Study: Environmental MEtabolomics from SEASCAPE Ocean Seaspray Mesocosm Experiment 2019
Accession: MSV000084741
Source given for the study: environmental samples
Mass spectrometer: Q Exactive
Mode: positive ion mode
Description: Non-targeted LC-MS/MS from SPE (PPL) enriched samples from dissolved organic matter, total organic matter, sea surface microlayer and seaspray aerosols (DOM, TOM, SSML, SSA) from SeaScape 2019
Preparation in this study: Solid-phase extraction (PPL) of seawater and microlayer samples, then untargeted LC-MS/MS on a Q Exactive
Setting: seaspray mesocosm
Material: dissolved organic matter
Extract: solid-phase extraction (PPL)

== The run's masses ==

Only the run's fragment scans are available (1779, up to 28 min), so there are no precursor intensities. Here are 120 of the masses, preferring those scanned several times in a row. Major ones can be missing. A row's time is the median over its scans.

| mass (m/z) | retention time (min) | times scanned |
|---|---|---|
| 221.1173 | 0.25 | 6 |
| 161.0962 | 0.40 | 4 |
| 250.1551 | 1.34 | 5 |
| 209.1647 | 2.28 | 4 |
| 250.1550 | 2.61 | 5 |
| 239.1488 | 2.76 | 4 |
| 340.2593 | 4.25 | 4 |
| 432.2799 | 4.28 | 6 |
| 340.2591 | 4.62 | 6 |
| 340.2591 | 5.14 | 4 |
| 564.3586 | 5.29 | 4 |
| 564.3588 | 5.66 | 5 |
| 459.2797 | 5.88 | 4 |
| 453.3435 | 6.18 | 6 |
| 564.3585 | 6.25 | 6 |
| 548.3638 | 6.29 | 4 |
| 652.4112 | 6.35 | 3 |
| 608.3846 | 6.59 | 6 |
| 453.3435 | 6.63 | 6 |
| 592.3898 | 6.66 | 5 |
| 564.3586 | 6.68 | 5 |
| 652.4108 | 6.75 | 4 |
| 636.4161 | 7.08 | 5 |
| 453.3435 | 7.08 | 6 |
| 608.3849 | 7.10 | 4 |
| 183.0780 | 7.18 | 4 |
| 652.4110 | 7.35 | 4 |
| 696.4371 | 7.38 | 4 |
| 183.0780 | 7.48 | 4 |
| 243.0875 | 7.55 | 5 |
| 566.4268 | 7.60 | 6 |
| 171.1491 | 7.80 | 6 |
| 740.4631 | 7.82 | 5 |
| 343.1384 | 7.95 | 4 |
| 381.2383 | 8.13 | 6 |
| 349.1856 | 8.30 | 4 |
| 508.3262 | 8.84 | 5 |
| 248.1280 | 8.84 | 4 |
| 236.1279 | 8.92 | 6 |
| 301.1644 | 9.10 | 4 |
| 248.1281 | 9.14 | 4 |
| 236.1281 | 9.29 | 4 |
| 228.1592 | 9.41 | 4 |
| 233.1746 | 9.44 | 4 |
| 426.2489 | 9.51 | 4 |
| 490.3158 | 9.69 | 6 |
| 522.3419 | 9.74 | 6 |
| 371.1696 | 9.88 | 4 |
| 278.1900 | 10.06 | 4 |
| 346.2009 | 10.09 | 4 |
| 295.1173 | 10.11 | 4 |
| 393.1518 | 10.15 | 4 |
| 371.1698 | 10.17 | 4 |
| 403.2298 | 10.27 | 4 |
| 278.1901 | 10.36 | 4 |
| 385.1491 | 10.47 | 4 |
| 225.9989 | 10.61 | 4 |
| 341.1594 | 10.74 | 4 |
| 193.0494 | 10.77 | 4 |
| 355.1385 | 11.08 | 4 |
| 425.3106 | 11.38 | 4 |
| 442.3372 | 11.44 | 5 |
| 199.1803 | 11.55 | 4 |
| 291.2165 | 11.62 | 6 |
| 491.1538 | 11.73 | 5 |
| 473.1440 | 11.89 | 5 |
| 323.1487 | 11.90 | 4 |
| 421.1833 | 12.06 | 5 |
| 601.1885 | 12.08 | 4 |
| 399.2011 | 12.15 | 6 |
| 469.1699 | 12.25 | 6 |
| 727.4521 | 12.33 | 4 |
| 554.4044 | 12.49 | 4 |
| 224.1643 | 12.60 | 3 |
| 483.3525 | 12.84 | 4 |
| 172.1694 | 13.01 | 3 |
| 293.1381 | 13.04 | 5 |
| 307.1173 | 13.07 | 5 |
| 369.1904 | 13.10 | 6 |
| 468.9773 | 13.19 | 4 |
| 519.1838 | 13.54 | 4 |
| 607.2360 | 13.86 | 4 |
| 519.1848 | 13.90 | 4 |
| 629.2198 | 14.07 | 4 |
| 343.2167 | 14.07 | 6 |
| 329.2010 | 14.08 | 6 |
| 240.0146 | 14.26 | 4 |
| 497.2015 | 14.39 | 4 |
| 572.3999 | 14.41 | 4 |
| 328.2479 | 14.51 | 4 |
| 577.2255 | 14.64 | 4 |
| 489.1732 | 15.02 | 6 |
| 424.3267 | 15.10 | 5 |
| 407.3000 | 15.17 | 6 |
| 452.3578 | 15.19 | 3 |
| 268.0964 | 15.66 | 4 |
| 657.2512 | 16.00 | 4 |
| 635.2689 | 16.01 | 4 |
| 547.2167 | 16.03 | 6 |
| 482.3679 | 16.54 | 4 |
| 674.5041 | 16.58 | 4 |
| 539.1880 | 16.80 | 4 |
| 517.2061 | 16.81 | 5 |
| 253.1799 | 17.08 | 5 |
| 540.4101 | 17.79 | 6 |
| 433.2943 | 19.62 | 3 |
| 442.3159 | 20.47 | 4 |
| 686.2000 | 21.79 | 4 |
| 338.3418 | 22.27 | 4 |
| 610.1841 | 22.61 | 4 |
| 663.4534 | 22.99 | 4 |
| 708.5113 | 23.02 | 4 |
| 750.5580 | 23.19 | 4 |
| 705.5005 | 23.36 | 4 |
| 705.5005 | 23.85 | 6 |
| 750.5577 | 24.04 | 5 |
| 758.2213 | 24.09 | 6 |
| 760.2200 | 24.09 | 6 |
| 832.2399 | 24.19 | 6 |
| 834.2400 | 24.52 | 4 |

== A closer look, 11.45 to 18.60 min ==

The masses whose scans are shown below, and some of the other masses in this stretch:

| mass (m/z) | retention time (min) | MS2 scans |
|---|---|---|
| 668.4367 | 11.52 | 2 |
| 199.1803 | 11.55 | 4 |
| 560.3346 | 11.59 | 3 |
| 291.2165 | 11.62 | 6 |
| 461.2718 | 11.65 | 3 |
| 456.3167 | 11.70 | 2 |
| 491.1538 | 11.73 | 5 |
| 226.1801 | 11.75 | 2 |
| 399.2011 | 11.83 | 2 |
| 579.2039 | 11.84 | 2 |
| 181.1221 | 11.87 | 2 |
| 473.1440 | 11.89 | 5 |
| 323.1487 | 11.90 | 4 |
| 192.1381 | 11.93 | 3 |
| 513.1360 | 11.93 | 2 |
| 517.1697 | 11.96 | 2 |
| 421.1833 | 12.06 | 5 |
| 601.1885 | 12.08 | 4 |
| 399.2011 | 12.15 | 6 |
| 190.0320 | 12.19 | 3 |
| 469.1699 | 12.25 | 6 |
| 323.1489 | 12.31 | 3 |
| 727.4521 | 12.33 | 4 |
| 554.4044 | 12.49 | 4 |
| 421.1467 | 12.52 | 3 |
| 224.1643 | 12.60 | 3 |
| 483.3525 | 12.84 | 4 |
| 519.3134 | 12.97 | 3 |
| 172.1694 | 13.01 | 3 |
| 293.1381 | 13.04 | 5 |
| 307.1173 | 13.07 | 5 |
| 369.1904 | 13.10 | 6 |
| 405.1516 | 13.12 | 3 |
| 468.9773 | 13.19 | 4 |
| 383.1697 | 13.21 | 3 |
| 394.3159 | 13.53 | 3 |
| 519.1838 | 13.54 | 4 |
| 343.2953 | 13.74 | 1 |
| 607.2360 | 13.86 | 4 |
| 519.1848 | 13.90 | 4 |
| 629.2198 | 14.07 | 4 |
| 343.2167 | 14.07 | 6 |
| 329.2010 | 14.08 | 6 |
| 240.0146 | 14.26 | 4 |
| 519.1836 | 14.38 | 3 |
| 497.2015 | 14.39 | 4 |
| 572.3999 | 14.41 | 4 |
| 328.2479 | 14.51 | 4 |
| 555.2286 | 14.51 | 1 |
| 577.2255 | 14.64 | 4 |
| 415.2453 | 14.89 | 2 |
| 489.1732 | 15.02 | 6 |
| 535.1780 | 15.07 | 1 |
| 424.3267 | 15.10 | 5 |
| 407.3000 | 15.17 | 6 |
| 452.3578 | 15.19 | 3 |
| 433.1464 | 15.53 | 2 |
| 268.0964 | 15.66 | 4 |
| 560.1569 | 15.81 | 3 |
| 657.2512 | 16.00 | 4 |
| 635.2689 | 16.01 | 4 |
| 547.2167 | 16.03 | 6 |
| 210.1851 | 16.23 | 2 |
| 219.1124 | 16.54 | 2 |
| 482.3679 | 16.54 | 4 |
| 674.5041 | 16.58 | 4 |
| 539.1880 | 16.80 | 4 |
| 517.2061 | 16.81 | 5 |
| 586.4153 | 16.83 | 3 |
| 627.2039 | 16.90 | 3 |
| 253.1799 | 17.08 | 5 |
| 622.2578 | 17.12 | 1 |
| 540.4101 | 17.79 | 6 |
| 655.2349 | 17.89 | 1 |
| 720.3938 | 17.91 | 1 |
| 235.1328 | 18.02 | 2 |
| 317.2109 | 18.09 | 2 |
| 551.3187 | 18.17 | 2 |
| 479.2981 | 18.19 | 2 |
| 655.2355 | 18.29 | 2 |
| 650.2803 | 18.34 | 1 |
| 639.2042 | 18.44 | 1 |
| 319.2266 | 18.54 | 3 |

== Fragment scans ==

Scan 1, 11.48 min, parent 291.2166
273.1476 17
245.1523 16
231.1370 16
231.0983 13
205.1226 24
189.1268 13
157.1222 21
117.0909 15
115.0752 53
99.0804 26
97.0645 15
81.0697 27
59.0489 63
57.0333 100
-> Likely formula C15H30O5 ([M+H]+, ion C15H31O5+). Confidence 0.92.
Assigned peaks:
- 57.0333 C3H5O+
- 59.0489 C3H7O+
- 81.0697 C6H9+
- 97.0645 C6H9O+
- 99.0804 C6H11O+
- 115.0752 C6H11O2+
- 117.0909 C6H13O2+
- 157.1222 C9H17O2+
- 189.1268 C13H17O+
Candidates, with the chance of each:
- C=CCOCC(C)OCC(C)OCC(C)OCC(C)O as [M+H]+, p=0.24
- 2-[2-[2-(2-prop-2-enoxypropoxy)propoxy]propoxy]propan-1-ol, C=CCOC(C)COC(C)COC(C)COC(C)CO as [M+H]+, p=0.08
- PPG (5), CC(O)COC(C)COC(C)COC(C)COC(C)CO as [M+H-H2O]+, p=0.04
- other, p=0.64

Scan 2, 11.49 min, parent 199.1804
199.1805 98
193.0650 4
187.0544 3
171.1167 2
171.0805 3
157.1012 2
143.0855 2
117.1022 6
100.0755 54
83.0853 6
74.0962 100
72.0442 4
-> Likely formula C11H22N2O ([M+H]+, ion C11H23N2O+). Confidence 0.96.
Assigned peaks:
- 74.0962 C4H12N+
- 83.0853 C6H11+
- 100.0755 C5H10NO+ (C6H13N lost)
- 117.1022 C5H13N2O+ (C6H10 lost)
- 199.1805 precursor
Candidates for C11H22N2O [M+H]+, with the chance of each:
- 3-cyclohexyl-1,1-diethylurea, CCN(CC)C(=O)NC1CCCCC1, p=0.46
- other, p=0.54

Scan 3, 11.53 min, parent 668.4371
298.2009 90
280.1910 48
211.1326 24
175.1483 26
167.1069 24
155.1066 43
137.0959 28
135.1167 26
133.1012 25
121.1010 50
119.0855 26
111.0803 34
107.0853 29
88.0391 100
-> Best ion formula, uncertain: C36H62NO10+. Confidence 0.85.
Assigned peaks:
- 88.0391 C3H6NO2+
- 107.0853 C8H11+
- 111.0803 C7H11O+
- 119.0855 C9H11+
- 121.1010 C9H13+
- 133.1012 C10H13+
- 135.1167 C10H15+
- 137.0959 C9H13O+
- 155.1066 C9H15O2+
- 167.1069 C10H15O2+
- 175.1483 C13H19+
- 211.1326 C12H19O3+
- 280.1910 C16H26NO3+
- 298.2009 C16H28NO4+

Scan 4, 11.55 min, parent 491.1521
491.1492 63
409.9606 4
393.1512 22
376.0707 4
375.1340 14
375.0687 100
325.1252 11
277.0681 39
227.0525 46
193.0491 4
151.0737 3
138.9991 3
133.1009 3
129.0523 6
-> Likely formula C22H28O11 ([M+Na]+, ion C22H28NaO11+). Confidence 0.93.
Assigned peaks:
- 129.0523 C4H10NaO3+
- 193.0491 C10H9O4+
- 227.0525 C8H12NaO6+
- 277.0681 C12H14NaO6+
- 325.1252 C14H22NaO7+
- 375.0687 C16H16NaO9+
- 393.1512 C18H26NaO8+ (C4H2O3 lost)
- 491.1492 precursor

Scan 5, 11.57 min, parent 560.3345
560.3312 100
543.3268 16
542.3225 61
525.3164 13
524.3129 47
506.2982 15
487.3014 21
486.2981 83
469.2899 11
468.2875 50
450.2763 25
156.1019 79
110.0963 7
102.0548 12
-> Neutral losses: H2O to 542.3225, 2 H2O to 524.3129. Low-mass fragments fit 156.1019 C8H14NO2+, 110.0963 C7H12N+, 102.0548 C4H8NO2+.

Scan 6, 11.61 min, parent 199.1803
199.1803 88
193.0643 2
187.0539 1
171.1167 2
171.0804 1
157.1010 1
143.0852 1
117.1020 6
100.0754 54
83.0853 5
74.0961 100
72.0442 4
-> Likely formula C11H22N2O ([M+H]+, ion C11H23N2O+). Confidence 0.95.
Assigned peaks:
- 74.0961 C4H12N+
- 83.0853 C6H11+
- 100.0754 C5H10NO+ (C6H13N lost)
- 117.1020 C5H13N2O+ (C6H10 lost)
- 199.1803 precursor
Candidates for C11H22N2O [M+H]+, with the chance of each:
- 3-cyclohexyl-1,1-diethylurea, CCN(CC)C(=O)NC1CCCCC1, p=0.20
- other, p=0.80

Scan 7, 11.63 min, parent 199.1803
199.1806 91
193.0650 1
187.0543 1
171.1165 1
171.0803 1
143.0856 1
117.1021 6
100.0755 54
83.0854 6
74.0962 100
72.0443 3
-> Likely formula C11H22N2O ([M+H]+, ion C11H23N2O+). Confidence 0.95.
Assigned peaks:
- 74.0962 C4H12N+
- 83.0854 C6H11+
- 100.0755 C5H10NO+ (C6H13N lost)
- 117.1021 C5H13N2O+ (C6H10 lost)
- 199.1806 precursor
Candidates for C11H22N2O [M+H]+, with the chance of each:
- 3-cyclohexyl-1,1-diethylurea, CCN(CC)C(=O)NC1CCCCC1, p=0.20
- other, p=0.80

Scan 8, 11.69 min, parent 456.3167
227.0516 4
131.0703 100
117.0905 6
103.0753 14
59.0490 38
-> Likely formula C21H42O9 ([M+NH4]+, ion C21H46NO9+). Confidence 0.99.
Assigned peaks:
- 59.0490 C3H7O+
- 103.0753 C5H11O2+
- 117.0905 C6H13O2+
- 131.0703 C6H11O3+
Candidates for C21H42O9 [M+NH4]+, with the chance of each:
- CC(O)COC(C)COC(C)COC(C)COC(C)COC(C)COC(C)C(=O)O (in silico), p=0.15
- CC(O)COC(C)COC(C)COC(C)COC(C)COC(C)COCCC(=O)O, p=0.05
- other, p=0.80

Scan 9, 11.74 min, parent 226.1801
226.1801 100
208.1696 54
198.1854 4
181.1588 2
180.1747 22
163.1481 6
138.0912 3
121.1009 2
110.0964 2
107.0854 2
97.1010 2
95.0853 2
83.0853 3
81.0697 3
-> Ion formula C13H24NO2+; adduct and structure open. Confidence 0.99.
Assigned peaks:
- 81.0697 C6H9+
- 83.0853 C6H11+
- 95.0853 C7H11+
- 97.1010 C7H13+
- 121.1009 C9H13+
- 138.0912 C8H12NO+ (C5H12O lost)
- 163.1481 C12H19+ (CH5NO2 lost)
- 180.1747 C12H22N+ (CH2O2 lost)
- 181.1588 C12H21O+ (CH3NO lost)
- 198.1854 C12H24NO+ (CO lost)
- 208.1696 C13H22NO+ (H2O lost)
- 226.1801 precursor

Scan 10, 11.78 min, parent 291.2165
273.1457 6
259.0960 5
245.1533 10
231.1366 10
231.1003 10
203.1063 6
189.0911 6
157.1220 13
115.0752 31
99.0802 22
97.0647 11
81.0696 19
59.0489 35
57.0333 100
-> Likely formula C15H30O5 ([M+H]+, ion C15H31O5+). Confidence 0.91.
Assigned peaks:
- 57.0333 C3H5O+
- 59.0489 C3H7O+
- 81.0696 C6H9+
- 97.0647 C6H9O+
- 99.0802 C6H11O+
- 115.0752 C6H11O2+
- 157.1220 C9H17O2+
Candidates, with the chance of each:
- C=CCOCC(C)OCC(C)OCC(C)OCC(C)O as [M+H]+, p=0.24
- 2-[2-[2-(2-prop-2-enoxypropoxy)propoxy]propoxy]propan-1-ol, C=CCOC(C)COC(C)COC(C)COC(C)CO as [M+H]+, p=0.08
- PPG (5), CC(O)COC(C)COC(C)COC(C)COC(C)CO as [M+H-H2O]+, p=0.04
- other, p=0.64

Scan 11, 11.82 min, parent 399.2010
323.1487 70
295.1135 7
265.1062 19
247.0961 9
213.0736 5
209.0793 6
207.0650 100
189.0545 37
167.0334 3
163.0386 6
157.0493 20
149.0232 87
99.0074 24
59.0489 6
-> Likely formula C20H30O8 ([M+H]+, ion C20H31O8+). Confidence 0.93.
Assigned peaks:
- 59.0489 C3H7O+
- 99.0074 C4H3O3+
- 149.0232 C8H5O3+
- 157.0493 C7H9O4+
- 163.0386 C9H7O3+
- 189.0545 C11H9O3+
- 207.0650 C11H11O4+
- 265.1062 C14H17O5+
- 323.1487 C17H23O6+ (C3H8O2 lost)
Candidates for C20H30O8 [M+H]+, with the chance of each:
- bis[2-(2-hydroxypropoxy)propyl] benzene-1,4-dicarboxylate, CC(O)COC(C)COC(=O)c1ccc(C(=O)OCC(C)OCC(C)O)cc1, p=0.31
- CC(O)COCC(C)OC(=O)c1ccc(C(=O)OC(C)COCC(C)O)cc1, p=0.12
- bis[3-(3-hydroxypropoxy)propyl] benzene-1,4-dicarboxylate, O=C(OCCCOCCCO)c1ccc(C(=O)OCCCOCCCO)cc1, p=0.04
- other, p=0.53

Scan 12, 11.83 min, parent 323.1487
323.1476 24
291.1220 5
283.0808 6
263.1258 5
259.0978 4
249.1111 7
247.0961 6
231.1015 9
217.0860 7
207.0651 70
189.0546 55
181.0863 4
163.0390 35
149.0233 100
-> Likely formula C17H22O6 ([M+H]+, ion C17H23O6+). Confidence 0.93.
Assigned peaks:
- 149.0233 C8H5O3+
- 163.0390 C9H7O3+
- 189.0546 C11H9O3+
- 207.0651 C11H11O4+
- 217.0860 C13H13O3+
- 231.1015 C14H15O3+ (C3H8O3 lost)
- 247.0961 C14H15O4+ (C3H8O2 lost)
- 249.1111 C14H17O4+ (C3H6O2 lost)
- 291.1220 C16H19O5+ (CH4O lost)
- 323.1476 precursor

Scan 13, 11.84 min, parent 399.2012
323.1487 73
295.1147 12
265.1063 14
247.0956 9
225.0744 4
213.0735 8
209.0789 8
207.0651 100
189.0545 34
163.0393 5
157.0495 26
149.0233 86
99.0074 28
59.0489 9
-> Likely formula C20H30O8 ([M+H]+, ion C20H31O8+). Confidence 0.94. Class: Benzene and substituted derivatives.
Assigned peaks:
- 59.0489 C3H7O+
- 99.0074 C4H3O3+
- 149.0233 C8H5O3+
- 157.0495 C7H9O4+
- 163.0393 C9H7O3+
- 189.0545 C11H9O3+
- 207.0651 C11H11O4+
- 225.0744 C11H13O5+
- 265.1063 C14H17O5+
- 323.1487 C17H23O6+ (C3H8O2 lost)
Candidates for C20H30O8 [M+H]+, with the chance of each:
- bis[2-(2-hydroxypropoxy)propyl] benzene-1,4-dicarboxylate, CC(O)COC(C)COC(=O)c1ccc(C(=O)OCC(C)OCC(C)O)cc1, p=0.31
- CC(O)COCC(C)OC(=O)c1ccc(C(=O)OC(C)COCC(C)O)cc1, p=0.12
- bis[3-(3-hydroxypropoxy)propyl] benzene-1,4-dicarboxylate, O=C(OCCCOCCCO)c1ccc(C(=O)OCCCOCCCO)cc1, p=0.04
- other, p=0.53

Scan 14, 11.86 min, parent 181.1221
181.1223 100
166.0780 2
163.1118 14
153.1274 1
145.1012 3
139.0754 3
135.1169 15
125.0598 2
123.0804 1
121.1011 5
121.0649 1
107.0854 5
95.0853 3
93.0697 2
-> Neutral formula C11H16O2 ([M+H]+); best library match Dihydroactinidiolide, SMILES CC1(C)CCCC2(C)OC(=O)C=C12.
Assigned peaks:
- 93.0697 C7H9+ (C4H8O2 lost)
- 95.0853 C7H11+ (C4H6O2 lost)
- 107.0854 C8H11+ (C3H6O2 lost)
- 121.1011 C9H13+ (C2H4O2 lost)
- 123.0804 C8H11O+ (C3H6O lost)
- 125.0598 C7H9O2+ (C4H8 lost)
- 135.1169 C10H15+ (CH2O2 lost)
- 139.0754 C8H11O2+ (C3H6 lost)
- 145.1012 C11H13+ (2 H2O lost)
- 153.1274 C10H17O+ (CO lost)
- 163.1118 C11H15O+ (H2O lost)
- 181.1223 precursor

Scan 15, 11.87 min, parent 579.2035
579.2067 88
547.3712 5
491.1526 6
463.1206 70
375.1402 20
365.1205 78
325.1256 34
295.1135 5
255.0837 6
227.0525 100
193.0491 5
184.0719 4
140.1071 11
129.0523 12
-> Likely formula C26H36O13 ([M+Na]+, ion C26H36NaO13+). Confidence 0.95.
Assigned peaks:
- 129.0523 C4H10NaO3+
- 193.0491 C10H9O4+
- 227.0525 C8H12NaO6+
- 255.0837 C10H16NaO6+
- 325.1256 C14H22NaO7+
- 365.1205 C16H22NaO8+
- 375.1402 C18H24NaO7+
- 463.1206 C20H24NaO11+
- 579.2067 precursor

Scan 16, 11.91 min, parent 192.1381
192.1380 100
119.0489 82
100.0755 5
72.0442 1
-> Ion formula C12H18NO+; adduct and structure open. Confidence 1.00.
Assigned peaks:
- 100.0755 C5H10NO+ (C7H8 lost)
- 119.0489 C8H7O+ (C4H11N lost)
- 192.1380 precursor

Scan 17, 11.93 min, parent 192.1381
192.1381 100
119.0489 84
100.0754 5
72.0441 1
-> Ion formula C12H18NO+; adduct and structure open. Confidence 1.00.
Assigned peaks:
- 100.0754 C5H10NO+ (C7H8 lost)
- 119.0489 C8H7O+ (C4H11N lost)
- 192.1381 precursor

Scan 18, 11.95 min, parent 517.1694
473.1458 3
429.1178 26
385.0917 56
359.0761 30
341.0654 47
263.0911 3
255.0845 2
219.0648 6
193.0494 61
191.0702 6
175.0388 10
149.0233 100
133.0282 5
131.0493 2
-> Likely formula C26H28O11 ([M+H]+, ion C26H29O11+). Confidence 0.90. Class: Carboxylic acids and derivatives.
Assigned peaks:
- 133.0282 C8H5O2+
- 149.0233 C8H5O3+
- 175.0388 C10H7O3+
- 191.0702 C11H11O3+
- 193.0494 C10H9O4+
- 219.0648 C12H11O4+
- 341.0654 C18H13O7+
- 359.0761 C18H15O8+
- 385.0917 C20H17O8+
- 429.1178 C22H21O9+ (C4H8O2 lost)
Candidates for C26H28O11 [M+H]+, with the chance of each:
- O=C1OCCOCCOCCOC(=O)c2ccc(cc2)C(=O)OCCOCCOC(=O)c2ccc1cc2 (in silico), p=0.09
- O=C1OCCOCCOCCOCCOC(=O)c2ccc(cc2)C(=O)OCCOC(=O)c2ccc1cc2 (in silico), p=0.03
- other, p=0.88

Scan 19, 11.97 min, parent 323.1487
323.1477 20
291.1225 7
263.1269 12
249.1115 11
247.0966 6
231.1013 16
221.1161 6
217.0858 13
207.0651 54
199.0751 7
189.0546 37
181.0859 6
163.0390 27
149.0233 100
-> Likely formula C17H22O6 ([M+H]+, ion C17H23O6+). Confidence 0.93.
Assigned peaks:
- 149.0233 C8H5O3+
- 163.0390 C9H7O3+
- 181.0859 C10H13O3+
- 189.0546 C11H9O3+
- 207.0651 C11H11O4+
- 217.0858 C13H13O3+
- 221.1161 C13H17O3+
- 231.1013 C14H15O3+ (C3H8O3 lost)
- 247.0966 C14H15O4+ (C3H8O2 lost)
- 249.1115 C14H17O4+ (C3H6O2 lost)
- 263.1269 C15H19O4+ (C2H4O2 lost)
- 291.1225 C16H19O5+ (CH4O lost)
- 323.1477 precursor

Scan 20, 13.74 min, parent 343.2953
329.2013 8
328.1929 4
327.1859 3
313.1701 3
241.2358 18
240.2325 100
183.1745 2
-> Ion formula C19H39N2O3+; adduct and structure open. Confidence 1.00.
Assigned peaks:
- 240.2325 C15H30NO+

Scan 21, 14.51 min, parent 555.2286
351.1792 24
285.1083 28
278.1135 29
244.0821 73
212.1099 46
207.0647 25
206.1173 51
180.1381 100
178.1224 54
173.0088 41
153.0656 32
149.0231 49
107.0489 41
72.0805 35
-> Best ion formula, uncertain: C25H39N4O6S2+. Confidence 0.67.
Assigned peaks:
- 72.0805 C4H10N+
- 107.0489 C7H7O+
- 149.0231 C8H5O3+
- 153.0656 C7H9N2O2+
- 173.0088 C7H9OS2+
- 178.1224 C11H16NO+
- 180.1381 C11H18NO+
- 206.1173 C12H16NO2+
- 207.0647 C11H11O4+
- 212.1099 C11H18NOS+
- 278.1135 C13H16N3O4+
- 351.1792 C19H27O6+
Candidates for C25H38N4O6S2 [M+H]+, with the chance of each:
- CC=C1NC(=O)C2CCSSCCC=CC(CC(=O)NC(C(C)C)C(=O)N2)OC(=O)C(C(C)C)NC1=O, p=0.08
- CC=C1NC(=O)C2CSSCCC=CC(CC(=O)NC(C(C)C)C(=O)N2)OC(=O)C(C(C)CC)NC1=O (in silico), p=0.04
- other, p=0.88

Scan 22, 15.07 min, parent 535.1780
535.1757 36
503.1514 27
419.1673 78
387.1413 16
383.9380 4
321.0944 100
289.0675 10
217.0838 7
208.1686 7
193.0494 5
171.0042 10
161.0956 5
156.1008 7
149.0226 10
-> Likely formula C24H32O12 ([M+Na]+, ion C24H32NaO12+). Confidence 0.93.
Assigned peaks:
- 149.0226 C8H5O3+
- 161.0956 C11H13O+
- 193.0494 C10H9O4+
- 217.0838 C11H14NaO3+
- 289.0675 C13H14NaO6+
- 321.0944 C14H18NaO7+
- 387.1413 C19H24NaO7+
- 419.1673 C20H28NaO8+
- 503.1514 C23H28NaO11+ (CH4O lost)
- 535.1757 precursor

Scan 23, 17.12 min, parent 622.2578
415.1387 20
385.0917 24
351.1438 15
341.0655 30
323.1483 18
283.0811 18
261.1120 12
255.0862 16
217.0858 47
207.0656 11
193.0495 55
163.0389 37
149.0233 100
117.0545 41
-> Low-mass fragments fit 117.0545 C5H9O3+.

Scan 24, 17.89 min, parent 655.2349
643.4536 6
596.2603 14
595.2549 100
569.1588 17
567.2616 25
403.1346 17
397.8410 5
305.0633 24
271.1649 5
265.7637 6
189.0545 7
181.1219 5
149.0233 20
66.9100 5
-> Best ion formula, uncertain: C32H40NaO13+. A better scan would help confirm this.

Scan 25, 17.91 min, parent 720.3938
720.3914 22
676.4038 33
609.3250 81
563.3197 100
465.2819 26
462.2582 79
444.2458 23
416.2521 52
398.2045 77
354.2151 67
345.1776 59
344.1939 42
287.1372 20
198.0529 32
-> Likely formula C37H55N5O8 ([M+Na]+, ion C37H55N5NaO8+). Confidence 0.93.
Assigned peaks:
- 198.0529 C10H9NNaO2+
- 287.1372 C14H17N5O2+•
- 344.1939 C17H27N3NaO3+
- 345.1776 C17H26N2NaO4+
- 354.2151 C19H29N3NaO2+
- 398.2045 C20H29N3NaO4+
- 416.2521 C21H35N3NaO4+
- 563.3197 C30H44N4NaO5+
- 609.3250 C31H46N4NaO7+
- 676.4038 C36H55N5NaO6+ (CO2 lost)
- 720.3914 precursor

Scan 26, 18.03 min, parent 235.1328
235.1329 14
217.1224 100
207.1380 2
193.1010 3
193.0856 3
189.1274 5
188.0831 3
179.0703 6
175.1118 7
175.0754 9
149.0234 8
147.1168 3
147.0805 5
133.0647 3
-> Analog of 1-acetyl-2,4-dimethoxybenzene (COc1ccc(C(C)=O)c(OC)c1); mass difference +54.0470, +C4H6. Likely C14H18O3, observed as [M+H]+. The scaffold is a hypothesis.
Assigned peaks:
- 175.1118 C12H15O+ (C2H4O2 lost)
- 189.1274 C13H17O+ (CH2O2 lost)
- 217.1224 C14H17O2+ (H2O lost)
- 235.1329 precursor

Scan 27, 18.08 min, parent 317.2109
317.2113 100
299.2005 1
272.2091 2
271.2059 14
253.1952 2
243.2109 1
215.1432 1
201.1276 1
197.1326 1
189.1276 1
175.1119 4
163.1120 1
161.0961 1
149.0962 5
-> Ion formula C20H29O3+; adduct and structure open. Confidence 1.00.
Assigned peaks:
- 149.0962 C10H13O+
- 161.0961 C11H13O+
- 163.1120 C11H15O+
- 175.1119 C12H15O+
- 189.1276 C13H17O+
- 201.1276 C14H17O+
- 215.1432 C15H19O+
- 243.2109 C18H27+ (C2H2O3 lost)
- 253.1952 C19H25+ (CH2O2 + H2O lost)
- 271.2059 C19H27O+ (CH2O2 lost)
- 299.2005 C20H27O2+ (H2O lost)
- 317.2113 precursor

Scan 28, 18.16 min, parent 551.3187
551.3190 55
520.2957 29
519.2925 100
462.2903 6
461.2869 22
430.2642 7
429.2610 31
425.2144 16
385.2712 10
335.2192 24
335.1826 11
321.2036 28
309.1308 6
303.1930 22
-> Likely formula C28H48O9 ([M+Na]+, ion C28H48NaO9+). Confidence 0.97.
Assigned peaks:
- 303.1930 C17H28NaO3+
- 309.1308 C14H22NaO6+
- 321.2036 C17H30NaO4+
- 335.1826 C17H28NaO5+
- 335.2192 C18H32NaO4+
- 385.2712 C23H38NaO3+
- 425.2144 C20H34NaO8+
- 429.2610 C24H38NaO5+
- 461.2869 C25H42NaO6+ (C3H6O3 lost)
- 519.2925 C27H44NaO8+ (CH4O lost)
- 551.3190 precursor

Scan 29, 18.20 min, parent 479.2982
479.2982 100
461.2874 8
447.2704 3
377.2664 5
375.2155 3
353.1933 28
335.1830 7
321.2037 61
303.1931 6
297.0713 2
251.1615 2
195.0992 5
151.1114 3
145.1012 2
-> Likely formula C25H44O7 ([M+Na]+, ion C25H44NaO7+). Confidence 0.97.
Assigned peaks:
- 151.1114 C10H15O+
- 195.0992 C9H16NaO3+
- 303.1931 C17H28NaO3+
- 321.2037 C17H30NaO4+
- 335.1830 C17H28NaO5+
- 353.1933 C17H30NaO6+
- 377.2664 C21H38NaO4+
- 447.2704 C24H40NaO6+ (CH4O lost)
- 461.2874 C25H42NaO6+ (H2O lost)
- 479.2982 precursor

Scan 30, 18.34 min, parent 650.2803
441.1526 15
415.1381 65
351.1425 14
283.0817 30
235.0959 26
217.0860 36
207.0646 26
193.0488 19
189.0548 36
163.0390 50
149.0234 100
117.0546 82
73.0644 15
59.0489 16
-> Likely formula C32H40O13 ([M+NH4]+, ion C32H44NO13+). Confidence 0.94.
Assigned peaks:
- 59.0489 C3H7O+
- 73.0644 C4H9O+
- 117.0546 C5H9O3+
- 149.0234 C8H5O3+
- 163.0390 C9H7O3+
- 189.0548 C11H9O3+
- 193.0488 C10H9O4+
- 207.0646 C11H11O4+
- 217.0860 C13H13O3+
- 235.0959 C13H15O4+
- 283.0817 C13H15O7+
- 351.1425 C18H23O7+
- 415.1381 C22H23O8+
- 441.1526 C24H25O8+

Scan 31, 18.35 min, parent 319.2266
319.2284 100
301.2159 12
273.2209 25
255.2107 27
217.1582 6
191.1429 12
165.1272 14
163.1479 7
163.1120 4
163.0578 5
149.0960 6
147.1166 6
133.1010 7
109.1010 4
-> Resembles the [M+H-H2O]+ spectrum of 7-hydroxy-1,4a-dimethyl-9-oxo-7-propan-2-yl-2,3,4,4b,5,6,10,10a-octahydrophenanthrene-1-carboxylic acid (CC(C)C1(O)C=C2C(=O)CC3C(C)(C(=O)O)CCCC3(C)C2CC1, m/z 317.2111); the precursor differs by +H2. Ion formula C20H31O3+. The scaffold is a hypothesis.
Assigned peaks:
- 109.1010 C8H13+
- 133.1010 C10H13+
- 147.1166 C11H15+
- 149.0960 C10H13O+
- 163.1120 C11H15O+
- 163.1479 C12H19+
- 165.1272 C11H17O+
- 191.1429 C13H19O+
- 217.1582 C15H21O+
- 255.2107 C19H27+ (CH2O2 + H2O lost)
- 273.2209 C19H29O+ (CH2O2 lost)
- 301.2159 C20H29O2+ (H2O lost)
- 319.2284 precursor

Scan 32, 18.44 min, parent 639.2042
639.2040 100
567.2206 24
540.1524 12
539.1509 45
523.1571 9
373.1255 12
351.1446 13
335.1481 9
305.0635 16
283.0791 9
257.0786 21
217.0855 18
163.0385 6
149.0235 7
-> Likely formula C31H36O13 ([M+Na]+, ion C31H36NaO13+). Confidence 0.95.
Assigned peaks:
- 149.0235 C8H5O3+
- 163.0385 C9H7O3+
- 217.0855 C13H13O3+
- 257.0786 C13H14NaO4+
- 283.0791 C11H16NaO7+
- 305.0635 C13H14NaO7+
- 335.1481 C18H23O6+
- 373.1255 C18H22NaO7+
- 523.1571 C26H28NaO10+
- 539.1509 C26H28NaO11+
- 639.2040 precursor

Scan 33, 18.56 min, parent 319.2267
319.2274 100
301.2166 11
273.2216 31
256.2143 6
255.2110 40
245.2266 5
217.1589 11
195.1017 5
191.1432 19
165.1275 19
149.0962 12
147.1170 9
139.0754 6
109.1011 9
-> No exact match. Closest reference: 7-hydroxy-1,4a-dimethyl-9-oxo-7-propan-2-yl-2,3,4,4b,5,6,10,10a-octahydrophenanthrene-1-carboxylic acid, CC(C)C1(O)C=C2C(=O)CC3C(C)(C(=O)O)CCCC3(C)C2CC1 ([M+H-H2O]+ 317.2111), shifted by +2.0157 (+H2). That gives C20H31O3+. Most simply two more hydrogens (a reduced form), position undetermined. Treat the relationship as a lead only.
Assigned peaks:
- 109.1011 C8H13+
- 139.0754 C8H11O2+
- 147.1170 C11H15+
- 149.0962 C10H13O+
- 165.1275 C11H17O+
- 191.1432 C13H19O+
- 217.1589 C15H21O+
- 245.2266 C18H29+ (C2H2O3 lost)
- 255.2110 C19H27+ (CH2O2 + H2O lost)
- 273.2216 C19H29O+ (CH2O2 lost)
- 301.2166 C20H29O2+ (H2O lost)
- 319.2274 precursor

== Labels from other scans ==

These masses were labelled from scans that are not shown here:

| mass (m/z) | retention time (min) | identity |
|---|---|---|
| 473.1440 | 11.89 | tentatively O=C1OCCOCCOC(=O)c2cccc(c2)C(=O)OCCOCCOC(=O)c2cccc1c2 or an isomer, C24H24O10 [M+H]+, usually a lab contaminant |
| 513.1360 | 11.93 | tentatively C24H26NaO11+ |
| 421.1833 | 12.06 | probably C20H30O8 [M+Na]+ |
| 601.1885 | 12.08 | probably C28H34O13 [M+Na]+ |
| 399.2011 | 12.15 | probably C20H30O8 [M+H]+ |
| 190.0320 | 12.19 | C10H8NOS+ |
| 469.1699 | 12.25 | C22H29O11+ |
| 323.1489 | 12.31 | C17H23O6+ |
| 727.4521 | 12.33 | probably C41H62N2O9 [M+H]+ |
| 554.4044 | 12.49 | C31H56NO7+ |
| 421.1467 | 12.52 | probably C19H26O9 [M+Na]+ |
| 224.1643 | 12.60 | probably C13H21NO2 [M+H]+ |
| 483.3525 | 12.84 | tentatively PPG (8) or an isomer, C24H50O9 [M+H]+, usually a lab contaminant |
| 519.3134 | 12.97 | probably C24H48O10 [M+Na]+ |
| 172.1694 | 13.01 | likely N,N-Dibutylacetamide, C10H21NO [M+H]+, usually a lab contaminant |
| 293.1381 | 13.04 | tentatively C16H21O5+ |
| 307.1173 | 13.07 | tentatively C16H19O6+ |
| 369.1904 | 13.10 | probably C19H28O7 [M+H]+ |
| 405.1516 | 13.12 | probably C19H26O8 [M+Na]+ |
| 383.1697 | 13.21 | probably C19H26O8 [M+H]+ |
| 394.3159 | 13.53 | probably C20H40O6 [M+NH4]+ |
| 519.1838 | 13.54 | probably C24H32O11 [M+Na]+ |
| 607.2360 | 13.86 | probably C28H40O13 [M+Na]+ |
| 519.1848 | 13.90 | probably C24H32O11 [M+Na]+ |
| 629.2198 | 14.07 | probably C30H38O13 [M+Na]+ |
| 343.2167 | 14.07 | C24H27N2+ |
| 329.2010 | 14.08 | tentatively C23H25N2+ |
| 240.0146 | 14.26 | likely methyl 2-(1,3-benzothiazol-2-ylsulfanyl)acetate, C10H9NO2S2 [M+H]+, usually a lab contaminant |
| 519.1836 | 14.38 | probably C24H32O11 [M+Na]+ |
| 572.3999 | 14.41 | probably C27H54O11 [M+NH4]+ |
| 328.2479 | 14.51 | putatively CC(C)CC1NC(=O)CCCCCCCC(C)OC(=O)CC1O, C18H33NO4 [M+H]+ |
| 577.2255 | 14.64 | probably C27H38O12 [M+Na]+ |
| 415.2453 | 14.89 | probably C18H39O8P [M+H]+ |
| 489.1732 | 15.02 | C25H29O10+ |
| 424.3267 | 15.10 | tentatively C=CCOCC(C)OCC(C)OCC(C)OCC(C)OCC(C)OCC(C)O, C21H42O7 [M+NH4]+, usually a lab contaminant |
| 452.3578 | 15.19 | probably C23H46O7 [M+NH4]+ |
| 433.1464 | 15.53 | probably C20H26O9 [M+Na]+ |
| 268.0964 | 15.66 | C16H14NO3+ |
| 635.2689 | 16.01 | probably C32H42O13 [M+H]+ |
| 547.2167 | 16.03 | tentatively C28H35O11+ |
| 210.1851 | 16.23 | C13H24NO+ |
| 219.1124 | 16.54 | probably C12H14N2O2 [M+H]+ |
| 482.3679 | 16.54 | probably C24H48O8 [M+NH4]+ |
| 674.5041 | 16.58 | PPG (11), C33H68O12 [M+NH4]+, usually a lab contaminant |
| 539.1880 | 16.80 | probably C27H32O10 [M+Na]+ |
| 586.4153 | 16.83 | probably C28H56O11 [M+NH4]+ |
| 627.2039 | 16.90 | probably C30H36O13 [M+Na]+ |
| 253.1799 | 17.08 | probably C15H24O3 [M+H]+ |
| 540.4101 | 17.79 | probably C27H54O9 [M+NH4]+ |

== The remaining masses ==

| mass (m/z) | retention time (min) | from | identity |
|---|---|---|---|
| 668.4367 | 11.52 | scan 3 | tentatively C36H62NO10+ |
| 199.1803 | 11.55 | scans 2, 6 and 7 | probably C11H22N2O [M+H]+ |
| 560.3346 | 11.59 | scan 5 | not assigned |
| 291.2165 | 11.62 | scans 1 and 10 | probably C15H30O5 [M+H]+ |
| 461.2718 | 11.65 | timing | probably [M+Na]+ of the molecule that gives 456.3167 (C21H42O9) |
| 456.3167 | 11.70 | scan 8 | probably C21H42O9 [M+NH4]+ |
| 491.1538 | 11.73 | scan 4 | probably C22H28O11 [M+Na]+ |
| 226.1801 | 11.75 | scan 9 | C13H24NO2+ |
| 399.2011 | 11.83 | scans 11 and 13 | probably C20H30O8 [M+H]+ |
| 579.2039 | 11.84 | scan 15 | probably C26H36O13 [M+Na]+ |
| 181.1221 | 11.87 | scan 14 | putatively Dihydroactinidiolide, C11H16O2 [M+H]+ |
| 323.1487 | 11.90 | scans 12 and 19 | probably C17H22O6 [M+H]+ |
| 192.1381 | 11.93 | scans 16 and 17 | C12H18NO+ |
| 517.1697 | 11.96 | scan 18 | probably C26H28O11 [M+H]+ |
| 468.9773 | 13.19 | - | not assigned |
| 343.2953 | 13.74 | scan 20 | C19H39N2O3+ |
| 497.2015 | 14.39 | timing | probably [M+H]+ of the molecule that gives 519.1836 (C24H32O11) |
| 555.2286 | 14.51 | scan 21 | tentatively C25H39N4O6S2+ |
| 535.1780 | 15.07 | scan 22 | probably C24H32O12 [M+Na]+ |
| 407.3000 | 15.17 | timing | probably [M+H]+ of the molecule that gives 424.3267 (tentatively C=CCOCC(C)OCC(C)OCC(C)OCC(C)OCC(C)OCC(C)O), usually a lab contaminant |
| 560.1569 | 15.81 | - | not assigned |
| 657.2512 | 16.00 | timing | probably [M+Na]+ of the molecule that gives 635.2689 (C32H42O13) |
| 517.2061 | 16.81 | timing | probably [M+H]+ of the molecule that gives 539.1880 (C27H32O10) |
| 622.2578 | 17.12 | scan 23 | not assigned |
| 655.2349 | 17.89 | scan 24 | tentatively C32H40NaO13+ |
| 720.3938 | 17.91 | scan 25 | probably C37H55N5O8 [M+Na]+ |
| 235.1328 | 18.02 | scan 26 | probably C14H18O3 [M+H]+ |
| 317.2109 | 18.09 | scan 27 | C20H29O3+ |
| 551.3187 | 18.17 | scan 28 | probably C28H48O9 [M+Na]+ |
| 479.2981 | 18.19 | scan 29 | probably C25H44O7 [M+Na]+ |
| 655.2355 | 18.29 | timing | probably [M+Na]+ of the molecule that gives 650.2803 (C32H40O13) |
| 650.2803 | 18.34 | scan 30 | probably C32H40O13 [M+NH4]+ |
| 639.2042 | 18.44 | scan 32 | probably C31H36O13 [M+Na]+ |
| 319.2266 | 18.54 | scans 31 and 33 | C20H31O3+ |

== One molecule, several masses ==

- At 11.70 min, 2 masses probably come from one molecule, C21H42O9: 456.3167 [M+NH4]+ and 461.2718 [M+Na]+.
- At 14.38 min, 2 masses probably come from one molecule, C24H32O11: 519.1836 [M+Na]+ and 497.2015 [M+H]+.
- At 15.10 min, 2 masses probably come from one molecule, tentatively C=CCOCC(C)OCC(C)OCC(C)OCC(C)OCC(C)OCC(C)O (C21H42O7), usually a lab contaminant: 424.3267 [M+NH4]+ and 407.3000 [M+H]+.
- At 16.01 min, 2 masses probably come from one molecule, C32H42O13: 635.2689 [M+H]+ and 657.2512 [M+Na]+.
- At 16.80 min, 2 masses probably come from one molecule, C27H32O10: 539.1880 [M+Na]+ and 517.2061 [M+H]+.
- At 18.34 min, 2 masses probably come from one molecule, C32H40O13: 650.2803 [M+NH4]+ and 655.2355 [M+Na]+.